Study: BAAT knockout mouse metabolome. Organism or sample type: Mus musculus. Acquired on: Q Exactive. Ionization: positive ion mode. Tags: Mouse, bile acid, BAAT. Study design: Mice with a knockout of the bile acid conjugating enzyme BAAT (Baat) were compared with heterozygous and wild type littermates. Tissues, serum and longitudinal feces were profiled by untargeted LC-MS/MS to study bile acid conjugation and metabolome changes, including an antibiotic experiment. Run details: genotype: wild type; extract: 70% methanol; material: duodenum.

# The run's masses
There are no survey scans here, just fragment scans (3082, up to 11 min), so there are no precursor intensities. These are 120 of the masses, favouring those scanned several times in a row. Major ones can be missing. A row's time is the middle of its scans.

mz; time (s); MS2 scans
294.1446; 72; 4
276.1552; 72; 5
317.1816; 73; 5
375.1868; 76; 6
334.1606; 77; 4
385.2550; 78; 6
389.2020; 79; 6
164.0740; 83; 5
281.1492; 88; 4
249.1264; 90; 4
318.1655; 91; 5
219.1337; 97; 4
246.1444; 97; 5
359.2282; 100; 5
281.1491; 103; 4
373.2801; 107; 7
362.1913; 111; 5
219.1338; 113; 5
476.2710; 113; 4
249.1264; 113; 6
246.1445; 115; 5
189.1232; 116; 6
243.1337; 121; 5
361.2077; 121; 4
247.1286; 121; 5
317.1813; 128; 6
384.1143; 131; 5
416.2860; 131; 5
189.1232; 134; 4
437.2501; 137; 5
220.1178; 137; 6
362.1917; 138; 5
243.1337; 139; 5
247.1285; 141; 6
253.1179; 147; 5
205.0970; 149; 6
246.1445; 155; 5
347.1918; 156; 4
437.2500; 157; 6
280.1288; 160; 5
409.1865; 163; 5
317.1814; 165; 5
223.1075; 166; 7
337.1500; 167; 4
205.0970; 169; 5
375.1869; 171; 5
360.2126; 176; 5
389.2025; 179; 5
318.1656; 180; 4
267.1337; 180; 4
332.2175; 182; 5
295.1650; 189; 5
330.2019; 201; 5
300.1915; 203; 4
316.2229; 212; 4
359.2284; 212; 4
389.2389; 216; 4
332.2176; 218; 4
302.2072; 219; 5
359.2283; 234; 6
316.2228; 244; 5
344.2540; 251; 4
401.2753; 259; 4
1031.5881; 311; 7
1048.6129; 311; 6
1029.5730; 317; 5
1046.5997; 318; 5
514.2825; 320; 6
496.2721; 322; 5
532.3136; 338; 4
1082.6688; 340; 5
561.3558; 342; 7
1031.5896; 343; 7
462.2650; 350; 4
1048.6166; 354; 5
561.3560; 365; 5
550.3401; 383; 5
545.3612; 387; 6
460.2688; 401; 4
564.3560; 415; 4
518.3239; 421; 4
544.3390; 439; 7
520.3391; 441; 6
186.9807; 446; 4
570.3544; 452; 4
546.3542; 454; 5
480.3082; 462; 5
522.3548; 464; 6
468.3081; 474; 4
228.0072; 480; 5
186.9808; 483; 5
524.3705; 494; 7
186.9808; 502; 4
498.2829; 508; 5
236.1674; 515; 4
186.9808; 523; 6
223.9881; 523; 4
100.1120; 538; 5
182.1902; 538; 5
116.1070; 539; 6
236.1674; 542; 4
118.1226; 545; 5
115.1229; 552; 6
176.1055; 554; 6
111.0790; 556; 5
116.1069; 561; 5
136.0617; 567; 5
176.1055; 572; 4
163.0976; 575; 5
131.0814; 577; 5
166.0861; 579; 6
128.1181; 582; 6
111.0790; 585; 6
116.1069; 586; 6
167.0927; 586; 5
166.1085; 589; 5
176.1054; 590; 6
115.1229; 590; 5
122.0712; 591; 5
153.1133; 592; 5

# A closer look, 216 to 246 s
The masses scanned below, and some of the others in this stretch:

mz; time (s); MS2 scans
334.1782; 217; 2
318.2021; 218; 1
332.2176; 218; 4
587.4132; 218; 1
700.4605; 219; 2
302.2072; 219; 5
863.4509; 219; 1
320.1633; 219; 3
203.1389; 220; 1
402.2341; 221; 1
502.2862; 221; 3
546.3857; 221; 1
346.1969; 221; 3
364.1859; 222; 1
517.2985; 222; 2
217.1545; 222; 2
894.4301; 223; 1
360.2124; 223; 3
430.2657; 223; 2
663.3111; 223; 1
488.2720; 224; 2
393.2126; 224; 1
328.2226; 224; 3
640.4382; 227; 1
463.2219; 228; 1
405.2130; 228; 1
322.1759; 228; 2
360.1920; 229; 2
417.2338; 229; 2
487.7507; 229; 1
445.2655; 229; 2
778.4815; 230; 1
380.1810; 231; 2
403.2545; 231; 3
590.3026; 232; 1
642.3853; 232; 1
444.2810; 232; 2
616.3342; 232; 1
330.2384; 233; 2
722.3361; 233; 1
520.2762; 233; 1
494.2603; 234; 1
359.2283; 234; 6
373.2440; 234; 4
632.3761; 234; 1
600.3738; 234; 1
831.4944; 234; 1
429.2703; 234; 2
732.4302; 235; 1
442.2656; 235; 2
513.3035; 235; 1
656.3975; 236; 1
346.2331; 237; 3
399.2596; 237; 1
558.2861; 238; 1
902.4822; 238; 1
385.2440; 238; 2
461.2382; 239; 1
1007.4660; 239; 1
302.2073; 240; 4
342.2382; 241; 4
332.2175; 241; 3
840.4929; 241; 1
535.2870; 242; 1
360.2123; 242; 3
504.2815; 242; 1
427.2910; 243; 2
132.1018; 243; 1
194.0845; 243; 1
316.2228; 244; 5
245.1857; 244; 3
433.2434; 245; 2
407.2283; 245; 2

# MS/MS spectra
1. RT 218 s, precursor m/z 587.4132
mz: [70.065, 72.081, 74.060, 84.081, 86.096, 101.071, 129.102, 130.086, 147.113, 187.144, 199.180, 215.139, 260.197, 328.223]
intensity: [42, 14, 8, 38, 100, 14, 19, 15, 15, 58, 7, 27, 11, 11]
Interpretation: By mass alone: 147.113 C6H15N2O2+, 130.086 C6H12NO2+, 129.102 C6H13N2O+, 101.071 C4H9N2O+, 86.096 C5H12N+, 84.081 C5H10N+, 74.060 C3H8NO+, 72.081 C4H10N+, 70.065 C4H8N+. Commonly read as 86.096 (leucine or isoleucine immonium), 84.081 (lysine or pipecolate immonium), 70.065 (proline immonium), though other structures fit. Tentative formulas, best first: C31H56N4NaO5+ 0.09. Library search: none.

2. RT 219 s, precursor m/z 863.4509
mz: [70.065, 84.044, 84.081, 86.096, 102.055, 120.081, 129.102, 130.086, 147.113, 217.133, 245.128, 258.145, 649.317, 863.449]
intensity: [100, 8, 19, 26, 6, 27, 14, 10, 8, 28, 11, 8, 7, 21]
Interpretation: By mass alone: 147.113 C6H15N2O2+, 130.086 C6H12NO2+, 129.102 C6H13N2O+, 120.081 C8H10N+, 102.055 C4H8NO2+, 86.096 C5H12N+, 84.081 C5H10N+, 84.044 C4H6NO+, 70.065 C4H8N+. Commonly read as 120.081 (phenylalanine immonium), 86.096 (leucine or isoleucine immonium), 84.081 (lysine or pipecolate immonium), though other structures fit. No confident formula. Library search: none.

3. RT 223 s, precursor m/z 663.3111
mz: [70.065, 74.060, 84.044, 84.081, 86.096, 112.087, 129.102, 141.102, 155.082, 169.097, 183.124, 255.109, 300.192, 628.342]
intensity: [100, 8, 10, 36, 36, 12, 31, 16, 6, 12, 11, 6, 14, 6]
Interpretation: By mass alone: 169.097 C8H13N2O2+, 155.082 C7H11N2O2+, 141.102 C7H13N2O+, 129.102 C6H13N2O+, 112.087 C5H10N3+, 86.096 C5H12N+, 84.081 C5H10N+, 84.044 C4H6NO+, 74.060 C3H8NO+, 70.065 C4H8N+. Commonly read as 86.096 (leucine or isoleucine immonium), 84.081 (lysine or pipecolate immonium), 70.065 (proline immonium), though other structures fit. No confident formula. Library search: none.

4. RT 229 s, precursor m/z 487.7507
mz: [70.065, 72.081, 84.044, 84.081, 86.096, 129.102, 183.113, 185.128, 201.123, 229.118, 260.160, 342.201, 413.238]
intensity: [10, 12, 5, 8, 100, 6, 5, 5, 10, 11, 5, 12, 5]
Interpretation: By mass alone: 129.102 C6H13N2O+, 86.096 C5H12N+, 84.081 C5H10N+, 84.044 C4H6NO+, 72.081 C4H10N+, 70.065 C4H8N+. Commonly read as 86.096 (leucine or isoleucine immonium), though other structures fit. No confident formula. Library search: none.

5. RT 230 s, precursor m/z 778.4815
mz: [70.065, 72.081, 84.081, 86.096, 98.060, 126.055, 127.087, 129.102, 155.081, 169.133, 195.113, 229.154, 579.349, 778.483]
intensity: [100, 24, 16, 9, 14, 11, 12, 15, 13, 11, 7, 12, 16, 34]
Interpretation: By mass alone: 169.133 C9H17N2O+, 155.081 C7H11N2O2+, 129.102 C6H13N2O+, 127.087 C6H11N2O+, 126.055 C6H8NO2+, 98.060 C5H8NO+, 86.096 C5H12N+, 84.081 C5H10N+, 72.081 C4H10N+, 70.065 C4H8N+. Commonly read as 84.081 (lysine or pipecolate immonium), 70.065 (proline immonium), though other structures fit. No confident formula. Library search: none.

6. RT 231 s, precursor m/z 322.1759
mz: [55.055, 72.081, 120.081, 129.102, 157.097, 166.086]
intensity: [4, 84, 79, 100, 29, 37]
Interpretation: [M+H]+ of C16H23N3O4; a weak lead is Val-Gly-Phe, CC(C)C(N)C(=O)NCC(=O)NC(Cc1ccccc1)C(=O)O or something close to it. (p = 0.68). Class: Polypeptides.
Fragment ions: 166.086 = C9H12NO2+; 157.097 = C7H13N2O2+; 129.102 = C6H13N2O+; 120.081 = C8H10N+; 72.081 = C4H10N+; 55.055 = C4H7+

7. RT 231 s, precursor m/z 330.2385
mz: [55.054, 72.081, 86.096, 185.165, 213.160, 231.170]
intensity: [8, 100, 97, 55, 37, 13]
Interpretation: [M+H]+ of C16H31N3O4; a weak lead is Val-Val-Ile, CCC(C)C(NC(=O)C(NC(=O)C(N)C(C)C)C(C)C)C(=O)O or something close to it. (p = 0.52). Class: Polypeptides.
Fragment ions: 231.170 = C11H23N2O3+; 213.160 = C11H21N2O2+; 185.165 = C10H21N2O+; 86.096 = C5H12N+; 72.081 = C4H10N+; 55.054 = C4H7+
Chance of each structure for C16H31N3O4 [M+H]+: Val-Val-Ile, CCC(C)C(NC(=O)C(NC(=O)C(N)C(C)C)C(C)C)C(=O)O (21%); Val-Ile-Val, CCC(C)C(NC(=O)C(N)C(C)C)C(=O)NC(C(=O)O)C(C)C (13%); something else (66%)

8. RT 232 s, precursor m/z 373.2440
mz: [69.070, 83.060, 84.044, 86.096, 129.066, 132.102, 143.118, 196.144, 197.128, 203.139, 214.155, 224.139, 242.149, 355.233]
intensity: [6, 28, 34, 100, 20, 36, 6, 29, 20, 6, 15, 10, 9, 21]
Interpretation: Ion C17H33N4O5+, likely [M+H]+ of C17H32N4O5; structure open. (p = 1.00).
Fragment ions: 355.233 = C17H31N4O4+; 242.149 = C11H20N3O3+; 224.139 = C11H18N3O2+; 214.155 = C10H20N3O2+; 203.139 = C9H19N2O3+; 197.128 = C10H17N2O2+; 196.144 = C10H18N3O+; 143.118 = C7H15N2O+; 132.102 = C6H14NO2+; 129.066 = C5H9N2O2+; 86.096 = C5H12N+; 84.044 = C4H6NO+; 83.060 = C4H7N2+; 69.070 = C5H9+
Chance of each structure for C17H32N4O5 [M+H]+: Gln-Ile-Leu, CCC(C)C(NC(=O)C(N)CCC(N)=O)C(=O)NC(CC(C)C)C(=O)O (8%); Gln-Leu-Ile, CCC(C)C(NC(=O)C(CC(C)C)NC(=O)C(N)CCC(N)=O)C(=O)O (5%); Gln-Leu-Leu, CC(C)CC(NC(=O)C(CC(C)C)NC(=O)C(N)CCC(N)=O)C(=O)O (5%); something else (82%)

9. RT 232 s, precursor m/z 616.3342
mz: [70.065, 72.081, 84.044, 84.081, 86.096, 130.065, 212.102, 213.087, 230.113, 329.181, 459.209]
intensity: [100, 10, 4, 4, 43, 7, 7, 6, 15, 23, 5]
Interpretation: By mass alone: 130.065 C9H8N+, 86.096 C5H12N+, 72.081 C4H10N+, 70.065 C4H8N+. Commonly read as 86.096 (leucine or isoleucine immonium), 70.065 (proline immonium), though other structures fit. No confident formula. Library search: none.

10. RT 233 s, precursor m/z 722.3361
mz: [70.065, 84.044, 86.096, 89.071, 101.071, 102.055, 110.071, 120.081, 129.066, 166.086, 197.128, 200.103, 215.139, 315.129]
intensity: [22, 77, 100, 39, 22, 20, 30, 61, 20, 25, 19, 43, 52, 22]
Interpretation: Ion C32H48N7O12+, likely [M+H]+ of C32H47N7O12; structure open. This scan alone may not settle the call. (p = 0.72).
Fragment ions: 215.139 = C10H19N2O3+; 200.103 = C8H14N3O3+; 197.128 = C10H17N2O2+; 166.086 = C9H12NO2+; 129.066 = C5H9N2O2+; 120.081 = C8H10N+; 110.071 = C5H8N3+; 102.055 = C4H8NO2+; 101.071 = C4H9N2O+; 89.071 = C3H9N2O+; 86.096 = C5H12N+; 84.044 = C4H6NO+; 70.065 = C4H8N+

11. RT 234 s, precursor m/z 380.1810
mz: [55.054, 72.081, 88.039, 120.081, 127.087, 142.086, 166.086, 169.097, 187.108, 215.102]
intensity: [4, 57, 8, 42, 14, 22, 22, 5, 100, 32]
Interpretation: [M+H]+ of C18H25N3O6; a weak lead is Asp-Val-Phe, CC(C)C(NC(=O)C(N)CC(=O)O)C(=O)NC(Cc1ccccc1)C(=O)O or something close to it. (p = 0.69). Class: Polypeptides.
Fragment ions: 215.102 = C9H15N2O4+; 187.108 = C8H15N2O3+; 169.097 = C8H13N2O2+; 166.086 = C9H12NO2+; 142.086 = C7H12NO2+; 127.087 = C6H11N2O+; 120.081 = C8H10N+; 88.039 = C3H6NO2+; 72.081 = C4H10N+; 55.054 = C4H7+

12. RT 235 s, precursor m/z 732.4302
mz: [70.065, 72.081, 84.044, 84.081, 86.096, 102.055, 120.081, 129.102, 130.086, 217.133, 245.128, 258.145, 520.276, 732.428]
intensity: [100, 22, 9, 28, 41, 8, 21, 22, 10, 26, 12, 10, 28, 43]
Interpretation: By mass alone: 130.086 C6H12NO2+, 129.102 C6H13N2O+, 120.081 C8H10N+, 102.055 C4H8NO2+, 86.096 C5H12N+, 84.081 C5H10N+, 84.044 C4H6NO+, 72.081 C4H10N+, 70.065 C4H8N+. Commonly read as 120.081 (phenylalanine immonium), 86.096 (leucine or isoleucine immonium), 84.081 (lysine or pipecolate immonium), though other structures fit. No confident formula. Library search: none.

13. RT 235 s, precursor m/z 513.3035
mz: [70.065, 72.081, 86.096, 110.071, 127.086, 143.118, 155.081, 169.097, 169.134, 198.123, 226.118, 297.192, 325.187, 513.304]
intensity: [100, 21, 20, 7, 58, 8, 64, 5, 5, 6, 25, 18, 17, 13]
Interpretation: By mass alone: 155.081 C7H11N2O2+, 143.118 C7H15N2O+, 127.086 C6H11N2O+, 110.071 C5H8N3+, 86.096 C5H12N+, 72.081 C4H10N+, 70.065 C4H8N+. Commonly read as 86.096 (leucine or isoleucine immonium), 70.065 (proline immonium), though other structures fit. Tentative formulas, best first: C23H41N6O7+ 0.18. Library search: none.

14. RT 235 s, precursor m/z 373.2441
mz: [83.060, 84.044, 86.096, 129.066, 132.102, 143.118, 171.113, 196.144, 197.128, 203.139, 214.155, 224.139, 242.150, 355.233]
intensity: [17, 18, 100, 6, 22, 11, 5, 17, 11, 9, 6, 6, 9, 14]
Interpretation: Ion C17H33N4O5+, likely [M+H]+ of C17H32N4O5; structure open. (p = 0.99).
Fragment ions: 355.233 = C17H31N4O4+; 242.150 = C11H20N3O3+; 224.139 = C11H18N3O2+; 214.155 = C10H20N3O2+; 203.139 = C9H19N2O3+; 197.128 = C10H17N2O2+; 196.144 = C10H18N3O+; 171.113 = C8H15N2O2+; 143.118 = C7H15N2O+; 132.102 = C6H14NO2+; 129.066 = C5H9N2O2+; 86.096 = C5H12N+; 84.044 = C4H6NO+; 83.060 = C4H7N2+
Chance of each structure for C17H32N4O5 [M+H]+: Gln-Ile-Leu, CCC(C)C(NC(=O)C(N)CCC(N)=O)C(=O)NC(CC(C)C)C(=O)O (8%); Gln-Leu-Ile, CCC(C)C(NC(=O)C(CC(C)C)NC(=O)C(N)CCC(N)=O)C(=O)O (5%); Gln-Leu-Leu, CC(C)CC(NC(=O)C(CC(C)C)NC(=O)C(N)CCC(N)=O)C(=O)O (5%); something else (82%)

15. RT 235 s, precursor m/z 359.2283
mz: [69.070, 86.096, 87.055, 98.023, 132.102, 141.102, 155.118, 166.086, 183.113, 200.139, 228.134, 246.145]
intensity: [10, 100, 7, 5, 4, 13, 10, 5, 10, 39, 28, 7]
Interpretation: [M+H]+ of C16H30N4O5; a weak lead is Leu-Asn-Ile, CCC(C)C(NC(=O)C(CC(N)=O)NC(=O)C(N)CC(C)C)C(=O)O or something close to it. (p = 0.52).
Fragment ions: 246.145 = C10H20N3O4+; 228.134 = C10H18N3O3+; 200.139 = C9H18N3O2+; 183.113 = C9H15N2O2+; 166.086 = C9H12NO2+; 155.118 = C8H15N2O+; 141.102 = C7H13N2O+; 132.102 = C6H14NO2+; 98.023 = C4H4NO2+; 87.055 = C3H7N2O+; 86.096 = C5H12N+; 69.070 = C5H9+
Chance of each structure for C16H30N4O5 [M+H]+: Leu-Asn-Ile, CCC(C)C(NC(=O)C(CC(N)=O)NC(=O)C(N)CC(C)C)C(=O)O (17%); Ile-Asn-Ile, CCC(C)C(N)C(=O)NC(CC(N)=O)C(=O)NC(C(=O)O)C(C)CC (12%); Ile-Asn-Leu, CCC(C)C(N)C(=O)NC(CC(N)=O)C(=O)NC(CC(C)C)C(=O)O (7%); Leu-Asn-Leu, CC(C)CC(N)C(=O)NC(CC(N)=O)C(=O)NC(CC(C)C)C(=O)O (6%); something else (58%)

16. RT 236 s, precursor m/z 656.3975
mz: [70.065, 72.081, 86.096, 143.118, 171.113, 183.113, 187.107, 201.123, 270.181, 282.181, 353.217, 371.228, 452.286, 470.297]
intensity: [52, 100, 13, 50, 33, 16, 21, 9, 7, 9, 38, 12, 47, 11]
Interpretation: Tentative composition C30H54N7O9+. This ion alone may not settle the call. (p = 0.66).
Fragment ions: 470.297 = C22H40N5O6+; 282.181 = C14H24N3O3+; 270.181 = C13H24N3O3+; 201.123 = C9H17N2O3+; 187.107 = C8H15N2O3+; 183.113 = C9H15N2O2+; 171.113 = C8H15N2O2+; 143.118 = C7H15N2O+; 86.096 = C5H12N+; 72.081 = C4H10N+; 70.065 = C4H8N+

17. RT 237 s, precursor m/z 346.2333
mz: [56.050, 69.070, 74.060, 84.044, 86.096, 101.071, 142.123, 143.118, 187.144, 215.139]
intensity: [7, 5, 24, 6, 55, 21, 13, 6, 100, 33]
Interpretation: Ion C16H32N3O5+, likely [M+H]+ of C16H31N3O5; structure open. (p = 1.00). Class: Polypeptides.
Fragment ions: 215.139 = C10H19N2O3+; 187.144 = C9H19N2O2+; 143.118 = C7H15N2O+; 142.123 = C8H16NO+; 101.071 = C4H9N2O+; 86.096 = C5H12N+; 84.044 = C4H6NO+; 74.060 = C3H8NO+; 69.070 = C5H9+; 56.050 = C3H6N+
Chance of each structure for C16H31N3O5 [M+H]+: Thr-Ile-Ile, CCC(C)C(NC(=O)C(NC(=O)C(N)C(C)O)C(C)CC)C(=O)O (13%); Thr-Ile-Leu, CCC(C)C(NC(=O)C(N)C(C)O)C(=O)NC(CC(C)C)C(=O)O (7%); Thr-Leu-Ile, CCC(C)C(NC(=O)C(CC(C)C)NC(=O)C(N)C(C)O)C(=O)O (5%); something else (75%)

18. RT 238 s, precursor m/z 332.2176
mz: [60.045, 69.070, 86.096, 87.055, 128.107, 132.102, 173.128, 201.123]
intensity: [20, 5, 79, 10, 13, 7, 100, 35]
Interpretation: Ion C15H30N3O5+, likely [M+H]+ of C15H29N3O5; structure open. (p = 1.00). Class: Carboxylic acids and derivatives.
Fragment ions: 201.123 = C9H17N2O3+; 173.128 = C8H17N2O2+; 132.102 = C6H14NO2+; 128.107 = C7H14NO+; 87.055 = C3H7N2O+; 86.096 = C5H12N+; 69.070 = C5H9+; 60.045 = C2H6NO+
Chance of each structure for C15H29N3O5 [M+H]+: Ser-Ile-Ile, CCC(C)C(NC(=O)C(NC(=O)C(N)CO)C(C)CC)C(=O)O (16%); Ser-Ile-Leu, CCC(C)C(NC(=O)C(N)CO)C(=O)NC(CC(C)C)C(=O)O (10%); Ser-Leu-Leu, CC(C)CC(NC(=O)C(CC(C)C)NC(=O)C(N)CO)C(=O)O (4%); Ser-Leu-Ile, CCC(C)C(NC(=O)C(CC(C)C)NC(=O)C(N)CO)C(=O)O (4%); something else (66%)

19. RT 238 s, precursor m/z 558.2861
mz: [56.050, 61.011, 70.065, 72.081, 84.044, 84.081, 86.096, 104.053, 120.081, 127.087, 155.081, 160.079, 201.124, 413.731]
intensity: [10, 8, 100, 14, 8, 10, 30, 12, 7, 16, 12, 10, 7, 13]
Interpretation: By mass alone: 155.081 C7H11N2O2+, 127.087 C6H11N2O+, 120.081 C8H10N+, 86.096 C5H12N+, 84.081 C5H10N+, 84.044 C4H6NO+, 72.081 C4H10N+, 70.065 C4H8N+, 56.050 C3H6N+. Commonly read as 86.096 (leucine or isoleucine immonium), 70.065 (proline immonium), though other structures fit. No confident formula. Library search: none.

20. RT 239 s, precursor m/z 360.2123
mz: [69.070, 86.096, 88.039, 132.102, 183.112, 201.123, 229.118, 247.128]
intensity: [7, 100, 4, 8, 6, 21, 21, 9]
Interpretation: Ion C16H30N3O6+, likely [M+H]+ of C16H29N3O6; structure open. (p = 0.99).
Fragment ions: 247.128 = C10H19N2O5+; 229.118 = C10H17N2O4+; 201.123 = C9H17N2O3+; 183.112 = C9H15N2O2+; 132.102 = C6H14NO2+; 88.039 = C3H6NO2+; 86.096 = C5H12N+; 69.070 = C5H9+
Chance of each structure for C16H29N3O6 [M+H]+: Ile-Asp-Ile, CCC(C)C(N)C(=O)NC(CC(=O)O)C(=O)NC(C(=O)O)C(C)CC (13%); Leu-Asp-Ile, CCC(C)C(NC(=O)C(CC(=O)O)NC(=O)C(N)CC(C)C)C(=O)O (8%); Ile-Asp-Leu, CCC(C)C(N)C(=O)NC(CC(=O)O)C(=O)NC(CC(C)C)C(=O)O (6%); Leu-Asp-Leu, CC(C)CC(N)C(=O)NC(CC(=O)O)C(=O)NC(CC(C)C)C(=O)O (6%); something else (67%)

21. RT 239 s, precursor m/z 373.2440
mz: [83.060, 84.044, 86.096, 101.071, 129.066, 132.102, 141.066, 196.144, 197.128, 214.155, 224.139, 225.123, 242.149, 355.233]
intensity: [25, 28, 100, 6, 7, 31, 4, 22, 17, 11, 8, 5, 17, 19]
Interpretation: Ion C17H33N4O5+, likely [M+H]+ of C17H32N4O5; structure open. (p = 1.00).
Fragment ions: 355.233 = C17H31N4O4+; 242.149 = C11H20N3O3+; 225.123 = C11H17N2O3+; 224.139 = C11H18N3O2+; 214.155 = C10H20N3O2+; 197.128 = C10H17N2O2+; 196.144 = C10H18N3O+; 141.066 = C6H9N2O2+; 132.102 = C6H14NO2+; 129.066 = C5H9N2O2+; 101.071 = C4H9N2O+; 86.096 = C5H12N+; 84.044 = C4H6NO+; 83.060 = C4H7N2+
Chance of each structure for C17H32N4O5 [M+H]+: Gln-Ile-Leu, CCC(C)C(NC(=O)C(N)CCC(N)=O)C(=O)NC(CC(C)C)C(=O)O (8%); Gln-Leu-Ile, CCC(C)C(NC(=O)C(CC(C)C)NC(=O)C(N)CCC(N)=O)C(=O)O (5%); Gln-Leu-Leu, CC(C)CC(NC(=O)C(CC(C)C)NC(=O)C(N)CCC(N)=O)C(=O)O (5%); something else (82%)

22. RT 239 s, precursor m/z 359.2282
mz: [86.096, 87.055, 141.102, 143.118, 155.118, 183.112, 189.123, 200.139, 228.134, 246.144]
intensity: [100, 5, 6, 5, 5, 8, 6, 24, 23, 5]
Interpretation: [M+H]+ of C16H30N4O5; a weak lead is Leu-Asn-Ile, CCC(C)C(NC(=O)C(CC(N)=O)NC(=O)C(N)CC(C)C)C(=O)O or something close to it. (p = 0.52).
Fragment ions: 246.144 = C10H20N3O4+; 228.134 = C10H18N3O3+; 200.139 = C9H18N3O2+; 189.123 = C8H17N2O3+; 183.112 = C9H15N2O2+; 155.118 = C8H15N2O+; 143.118 = C7H15N2O+; 141.102 = C7H13N2O+; 87.055 = C3H7N2O+; 86.096 = C5H12N+
Chance of each structure for C16H30N4O5 [M+H]+: Leu-Asn-Ile, CCC(C)C(NC(=O)C(CC(N)=O)NC(=O)C(N)CC(C)C)C(=O)O (17%); Ile-Asn-Ile, CCC(C)C(N)C(=O)NC(CC(N)=O)C(=O)NC(C(=O)O)C(C)CC (12%); Ile-Asn-Leu, CCC(C)C(N)C(=O)NC(CC(N)=O)C(=O)NC(CC(C)C)C(=O)O (7%); Leu-Asn-Leu, CC(C)CC(N)C(=O)NC(CC(N)=O)C(=O)NC(CC(C)C)C(=O)O (6%); something else (58%)

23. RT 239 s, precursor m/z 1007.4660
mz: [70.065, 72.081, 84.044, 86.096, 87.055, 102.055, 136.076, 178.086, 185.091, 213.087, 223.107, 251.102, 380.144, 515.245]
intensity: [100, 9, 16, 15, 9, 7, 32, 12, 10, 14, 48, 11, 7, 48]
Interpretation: Tentative composition C44H67N10O17+. (p = 0.69). Class: Polypeptides.
Fragment ions: 251.102 = C12H15N2O4+; 223.107 = C11H15N2O3+; 213.087 = C9H13N2O4+; 185.091 = C8H13N2O3+; 178.086 = C10H12NO2+; 136.076 = C8H10NO+; 102.055 = C4H8NO2+; 87.055 = C3H7N2O+; 86.096 = C5H12N+; 84.044 = C4H6NO+; 72.081 = C4H10N+; 70.065 = C4H8N+

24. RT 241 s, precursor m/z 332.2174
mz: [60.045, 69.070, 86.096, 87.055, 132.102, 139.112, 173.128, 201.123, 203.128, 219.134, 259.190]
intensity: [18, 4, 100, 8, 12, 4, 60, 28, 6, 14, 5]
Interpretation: Ion C15H30N3O5+, likely [M+H]+ of C15H29N3O5; structure open. (p = 0.98).
Fragment ions: 259.190 = C14H27O4+; 219.134 = C9H19N2O4+; 201.123 = C9H17N2O3+; 173.128 = C8H17N2O2+; 139.112 = C9H15O+; 132.102 = C6H14NO2+; 87.055 = C3H7N2O+; 86.096 = C5H12N+; 69.070 = C5H9+; 60.045 = C2H6NO+
Chance of each structure for C15H29N3O5 [M+H]+: Ile-Ser-Ile, CCC(C)C(N)C(=O)NC(CO)C(=O)NC(C(=O)O)C(C)CC (11%); Leu-Ser-Leu, CC(C)CC(N)C(=O)NC(CO)C(=O)NC(CC(C)C)C(=O)O (6%); Ile-Ser-Leu, CCC(C)C(N)C(=O)NC(CO)C(=O)NC(CC(C)C)C(=O)O (4%); Leu-Ser-Ile, CCC(C)C(NC(=O)C(CO)NC(=O)C(N)CC(C)C)C(=O)O (4%); something else (75%)

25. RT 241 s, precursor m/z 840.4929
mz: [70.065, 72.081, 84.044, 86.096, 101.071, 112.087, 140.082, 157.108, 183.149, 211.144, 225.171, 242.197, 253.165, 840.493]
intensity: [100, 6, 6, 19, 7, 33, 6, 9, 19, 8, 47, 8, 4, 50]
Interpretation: By mass alone: 157.108 C6H13N4O+, 140.082 C6H10N3O+, 112.087 C5H10N3+, 101.071 C4H9N2O+, 86.096 C5H12N+, 84.044 C4H6NO+, 72.081 C4H10N+, 70.065 C4H8N+. Commonly read as 86.096 (leucine or isoleucine immonium), 70.065 (proline immonium), though other structures fit. No confident formula. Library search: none.

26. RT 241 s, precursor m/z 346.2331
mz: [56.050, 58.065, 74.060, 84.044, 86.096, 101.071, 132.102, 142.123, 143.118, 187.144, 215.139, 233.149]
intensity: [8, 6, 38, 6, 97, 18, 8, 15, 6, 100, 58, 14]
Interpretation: Ion C16H32N3O5+, likely [M+H]+ of C16H31N3O5; structure open. (p = 1.00). Class: Polypeptides.
Fragment ions: 233.149 = C10H21N2O4+; 215.139 = C10H19N2O3+; 187.144 = C9H19N2O2+; 143.118 = C7H15N2O+; 142.123 = C8H16NO+; 132.102 = C6H14NO2+; 101.071 = C4H9N2O+; 86.096 = C5H12N+; 84.044 = C4H6NO+; 74.060 = C3H8NO+; 58.065 = C3H8N+; 56.050 = C3H6N+
Chance of each structure for C16H31N3O5 [M+H]+: Thr-Ile-Ile, CCC(C)C(NC(=O)C(NC(=O)C(N)C(C)O)C(C)CC)C(=O)O (13%); Thr-Ile-Leu, CCC(C)C(NC(=O)C(N)C(C)O)C(=O)NC(CC(C)C)C(=O)O (7%); Thr-Leu-Ile, CCC(C)C(NC(=O)C(CC(C)C)NC(=O)C(N)C(C)O)C(=O)O (5%); something else (75%)

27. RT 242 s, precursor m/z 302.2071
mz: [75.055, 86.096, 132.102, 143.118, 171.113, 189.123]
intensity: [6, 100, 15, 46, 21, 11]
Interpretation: Ion C14H28N3O4+, likely [M+H]+ of C14H27N3O4; structure open. (p = 0.99).
Fragment ions: 189.123 = C8H17N2O3+; 171.113 = C8H15N2O2+; 143.118 = C7H15N2O+; 132.102 = C6H14NO2+; 86.096 = C5H12N+; 75.055 = C2H7N2O+
Chance of each structure for C14H27N3O4 [M+H]+: Gly-Ile-Ile, CCC(C)C(NC(=O)C(NC(=O)CN)C(C)CC)C(=O)O (17%); Gly-Leu-Ile, CCC(C)C(NC(=O)C(CC(C)C)NC(=O)CN)C(=O)O (5%); Gly-Ile-Leu, CCC(C)C(NC(=O)CN)C(=O)NC(CC(C)C)C(=O)O (4%); something else (74%)

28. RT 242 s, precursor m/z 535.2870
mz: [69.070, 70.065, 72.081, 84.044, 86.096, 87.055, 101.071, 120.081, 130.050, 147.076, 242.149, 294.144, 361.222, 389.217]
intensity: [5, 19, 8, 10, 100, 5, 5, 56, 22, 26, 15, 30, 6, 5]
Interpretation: By mass alone: 147.076 C5H11N2O3+, 130.050 C5H8NO3+, 120.081 C8H10N+, 101.071 C4H9N2O+, 87.055 C3H7N2O+, 86.096 C5H12N+, 84.044 C4H6NO+, 72.081 C4H10N+, 70.065 C4H8N+. Commonly read as 120.081 (phenylalanine immonium), 86.096 (leucine or isoleucine immonium), 70.065 (proline immonium), though other structures fit. Tentative formulas, best first: C25H39N6O7+ 0.29. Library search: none.

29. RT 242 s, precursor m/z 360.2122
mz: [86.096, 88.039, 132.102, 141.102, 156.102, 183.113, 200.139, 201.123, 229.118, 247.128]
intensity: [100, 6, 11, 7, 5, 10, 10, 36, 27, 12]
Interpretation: Ion C16H30N3O6+, likely [M+H]+ of C16H29N3O6; structure open. (p = 0.98).
Fragment ions: 247.128 = C10H19N2O5+; 229.118 = C10H17N2O4+; 201.123 = C9H17N2O3+; 200.139 = C9H18N3O2+; 183.113 = C9H15N2O2+; 156.102 = C8H14NO2+; 141.102 = C7H13N2O+; 132.102 = C6H14NO2+; 88.039 = C3H6NO2+; 86.096 = C5H12N+
Chance of each structure for C16H29N3O6 [M+H]+: Ile-Asp-Ile, CCC(C)C(N)C(=O)NC(CC(=O)O)C(=O)NC(C(=O)O)C(C)CC (13%); Leu-Asp-Ile, CCC(C)C(NC(=O)C(CC(=O)O)NC(=O)C(N)CC(C)C)C(=O)O (8%); Ile-Asp-Leu, CCC(C)C(N)C(=O)NC(CC(=O)O)C(=O)NC(CC(C)C)C(=O)O (6%); Leu-Asp-Leu, CC(C)CC(N)C(=O)NC(CC(=O)O)C(=O)NC(CC(C)C)C(=O)O (6%); something else (67%)

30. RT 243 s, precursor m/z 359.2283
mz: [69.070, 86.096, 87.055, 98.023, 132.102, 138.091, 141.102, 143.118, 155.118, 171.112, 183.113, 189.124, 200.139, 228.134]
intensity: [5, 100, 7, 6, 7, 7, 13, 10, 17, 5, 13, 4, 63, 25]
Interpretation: Ion C16H31N4O5+, likely [M+H]+ of C16H30N4O5; structure open. (p = 1.00). Class: Polypeptides.
Fragment ions: 228.134 = C10H18N3O3+; 200.139 = C9H18N3O2+; 189.124 = C8H17N2O3+; 183.113 = C9H15N2O2+; 171.112 = C8H15N2O2+; 155.118 = C8H15N2O+; 143.118 = C7H15N2O+; 141.102 = C7H13N2O+; 138.091 = C8H12NO+; 132.102 = C6H14NO2+; 98.023 = C4H4NO2+; 87.055 = C3H7N2O+; 86.096 = C5H12N+; 69.070 = C5H9+
Chance of each structure for C16H30N4O5 [M+H]+: Asn-Ile-Ile, CCC(C)C(NC(=O)C(NC(=O)C(N)CC(N)=O)C(C)CC)C(=O)O (10%); Asn-Ile-Leu, CCC(C)C(NC(=O)C(N)CC(N)=O)C(=O)NC(CC(C)C)C(=O)O (4%); Asn-Leu-Ile, CCC(C)C(NC(=O)C(CC(C)C)NC(=O)C(N)CC(N)=O)C(=O)O (4%); something else (82%)

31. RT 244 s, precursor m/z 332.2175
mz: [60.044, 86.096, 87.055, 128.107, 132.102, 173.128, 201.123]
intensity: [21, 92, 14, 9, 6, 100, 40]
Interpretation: Ion C15H30N3O5+, likely [M+H]+ of C15H29N3O5; structure open. (p = 0.99).
Fragment ions: 201.123 = C9H17N2O3+; 173.128 = C8H17N2O2+; 132.102 = C6H14NO2+; 128.107 = C7H14NO+; 87.055 = C3H7N2O+; 86.096 = C5H12N+; 60.044 = C2H6NO+
Chance of each structure for C15H29N3O5 [M+H]+: Ser-Ile-Ile, CCC(C)C(NC(=O)C(NC(=O)C(N)CO)C(C)CC)C(=O)O (16%); Ser-Ile-Leu, CCC(C)C(NC(=O)C(N)CO)C(=O)NC(CC(C)C)C(=O)O (10%); Ser-Leu-Leu, CC(C)CC(NC(=O)C(CC(C)C)NC(=O)C(N)CO)C(=O)O (4%); Ser-Leu-Ile, CCC(C)C(NC(=O)C(CC(C)C)NC(=O)C(N)CO)C(=O)O (4%); something else (66%)

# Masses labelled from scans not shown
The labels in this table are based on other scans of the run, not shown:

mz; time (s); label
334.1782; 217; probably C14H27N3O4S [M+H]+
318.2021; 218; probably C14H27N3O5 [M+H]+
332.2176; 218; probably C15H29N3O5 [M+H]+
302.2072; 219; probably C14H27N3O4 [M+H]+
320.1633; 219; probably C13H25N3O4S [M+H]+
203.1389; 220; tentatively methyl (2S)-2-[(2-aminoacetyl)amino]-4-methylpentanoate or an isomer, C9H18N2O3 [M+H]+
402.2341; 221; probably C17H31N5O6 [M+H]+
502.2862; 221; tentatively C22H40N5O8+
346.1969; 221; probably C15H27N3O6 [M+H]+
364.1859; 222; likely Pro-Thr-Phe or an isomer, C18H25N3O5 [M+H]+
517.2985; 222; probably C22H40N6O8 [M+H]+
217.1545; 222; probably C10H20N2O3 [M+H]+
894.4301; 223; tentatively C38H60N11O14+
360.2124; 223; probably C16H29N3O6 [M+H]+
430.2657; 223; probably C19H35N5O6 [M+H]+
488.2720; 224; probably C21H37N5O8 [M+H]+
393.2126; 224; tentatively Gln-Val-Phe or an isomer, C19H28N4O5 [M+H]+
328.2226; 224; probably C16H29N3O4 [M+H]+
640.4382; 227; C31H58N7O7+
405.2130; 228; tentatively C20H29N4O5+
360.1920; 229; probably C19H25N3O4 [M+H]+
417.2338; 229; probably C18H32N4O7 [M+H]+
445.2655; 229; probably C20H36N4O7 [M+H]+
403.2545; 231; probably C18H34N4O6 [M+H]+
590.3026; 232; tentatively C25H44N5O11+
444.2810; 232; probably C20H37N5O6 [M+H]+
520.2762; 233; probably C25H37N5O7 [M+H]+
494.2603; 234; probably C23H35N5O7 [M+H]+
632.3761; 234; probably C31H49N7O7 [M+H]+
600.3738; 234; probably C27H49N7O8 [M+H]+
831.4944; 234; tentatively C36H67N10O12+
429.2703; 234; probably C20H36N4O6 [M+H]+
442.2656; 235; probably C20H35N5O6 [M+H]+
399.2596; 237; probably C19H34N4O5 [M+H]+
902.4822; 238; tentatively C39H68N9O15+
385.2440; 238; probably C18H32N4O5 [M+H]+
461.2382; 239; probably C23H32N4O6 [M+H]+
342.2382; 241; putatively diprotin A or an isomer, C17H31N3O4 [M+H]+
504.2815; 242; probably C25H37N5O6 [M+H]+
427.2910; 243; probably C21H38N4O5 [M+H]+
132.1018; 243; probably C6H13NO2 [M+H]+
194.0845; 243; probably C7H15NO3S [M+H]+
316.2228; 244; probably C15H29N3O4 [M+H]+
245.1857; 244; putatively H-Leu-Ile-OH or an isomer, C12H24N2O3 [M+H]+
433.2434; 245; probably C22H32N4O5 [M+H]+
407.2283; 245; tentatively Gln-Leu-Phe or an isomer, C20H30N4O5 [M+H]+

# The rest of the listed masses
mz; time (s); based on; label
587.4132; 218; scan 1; unassigned
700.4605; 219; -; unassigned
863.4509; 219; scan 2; unassigned
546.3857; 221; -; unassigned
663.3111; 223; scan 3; unassigned
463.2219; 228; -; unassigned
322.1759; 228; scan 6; tentatively Val-Gly-Phe or an isomer, C16H23N3O4 [M+H]+
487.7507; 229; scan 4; unassigned
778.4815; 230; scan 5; unassigned
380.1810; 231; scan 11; tentatively Asp-Val-Phe or an isomer, C18H25N3O6 [M+H]+
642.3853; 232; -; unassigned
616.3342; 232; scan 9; unassigned
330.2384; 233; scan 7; tentatively Val-Val-Ile or an isomer, C16H31N3O4 [M+H]+
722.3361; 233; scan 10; probably C32H47N7O12 [M+H]+
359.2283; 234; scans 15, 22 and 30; tentatively Leu-Asn-Ile or an isomer, C16H30N4O5 [M+H]+
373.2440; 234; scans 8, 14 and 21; probably C17H32N4O5 [M+H]+
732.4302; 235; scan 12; unassigned
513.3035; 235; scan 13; unassigned
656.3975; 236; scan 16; tentatively C30H54N7O9+
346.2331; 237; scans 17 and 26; probably C16H31N3O5 [M+H]+
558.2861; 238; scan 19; unassigned
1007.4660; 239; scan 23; tentatively C44H67N10O17+
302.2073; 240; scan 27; probably C14H27N3O4 [M+H]+
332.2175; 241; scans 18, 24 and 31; probably C15H29N3O5 [M+H]+
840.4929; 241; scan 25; unassigned
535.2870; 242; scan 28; unassigned
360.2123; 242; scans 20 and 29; probably C16H29N3O6 [M+H]+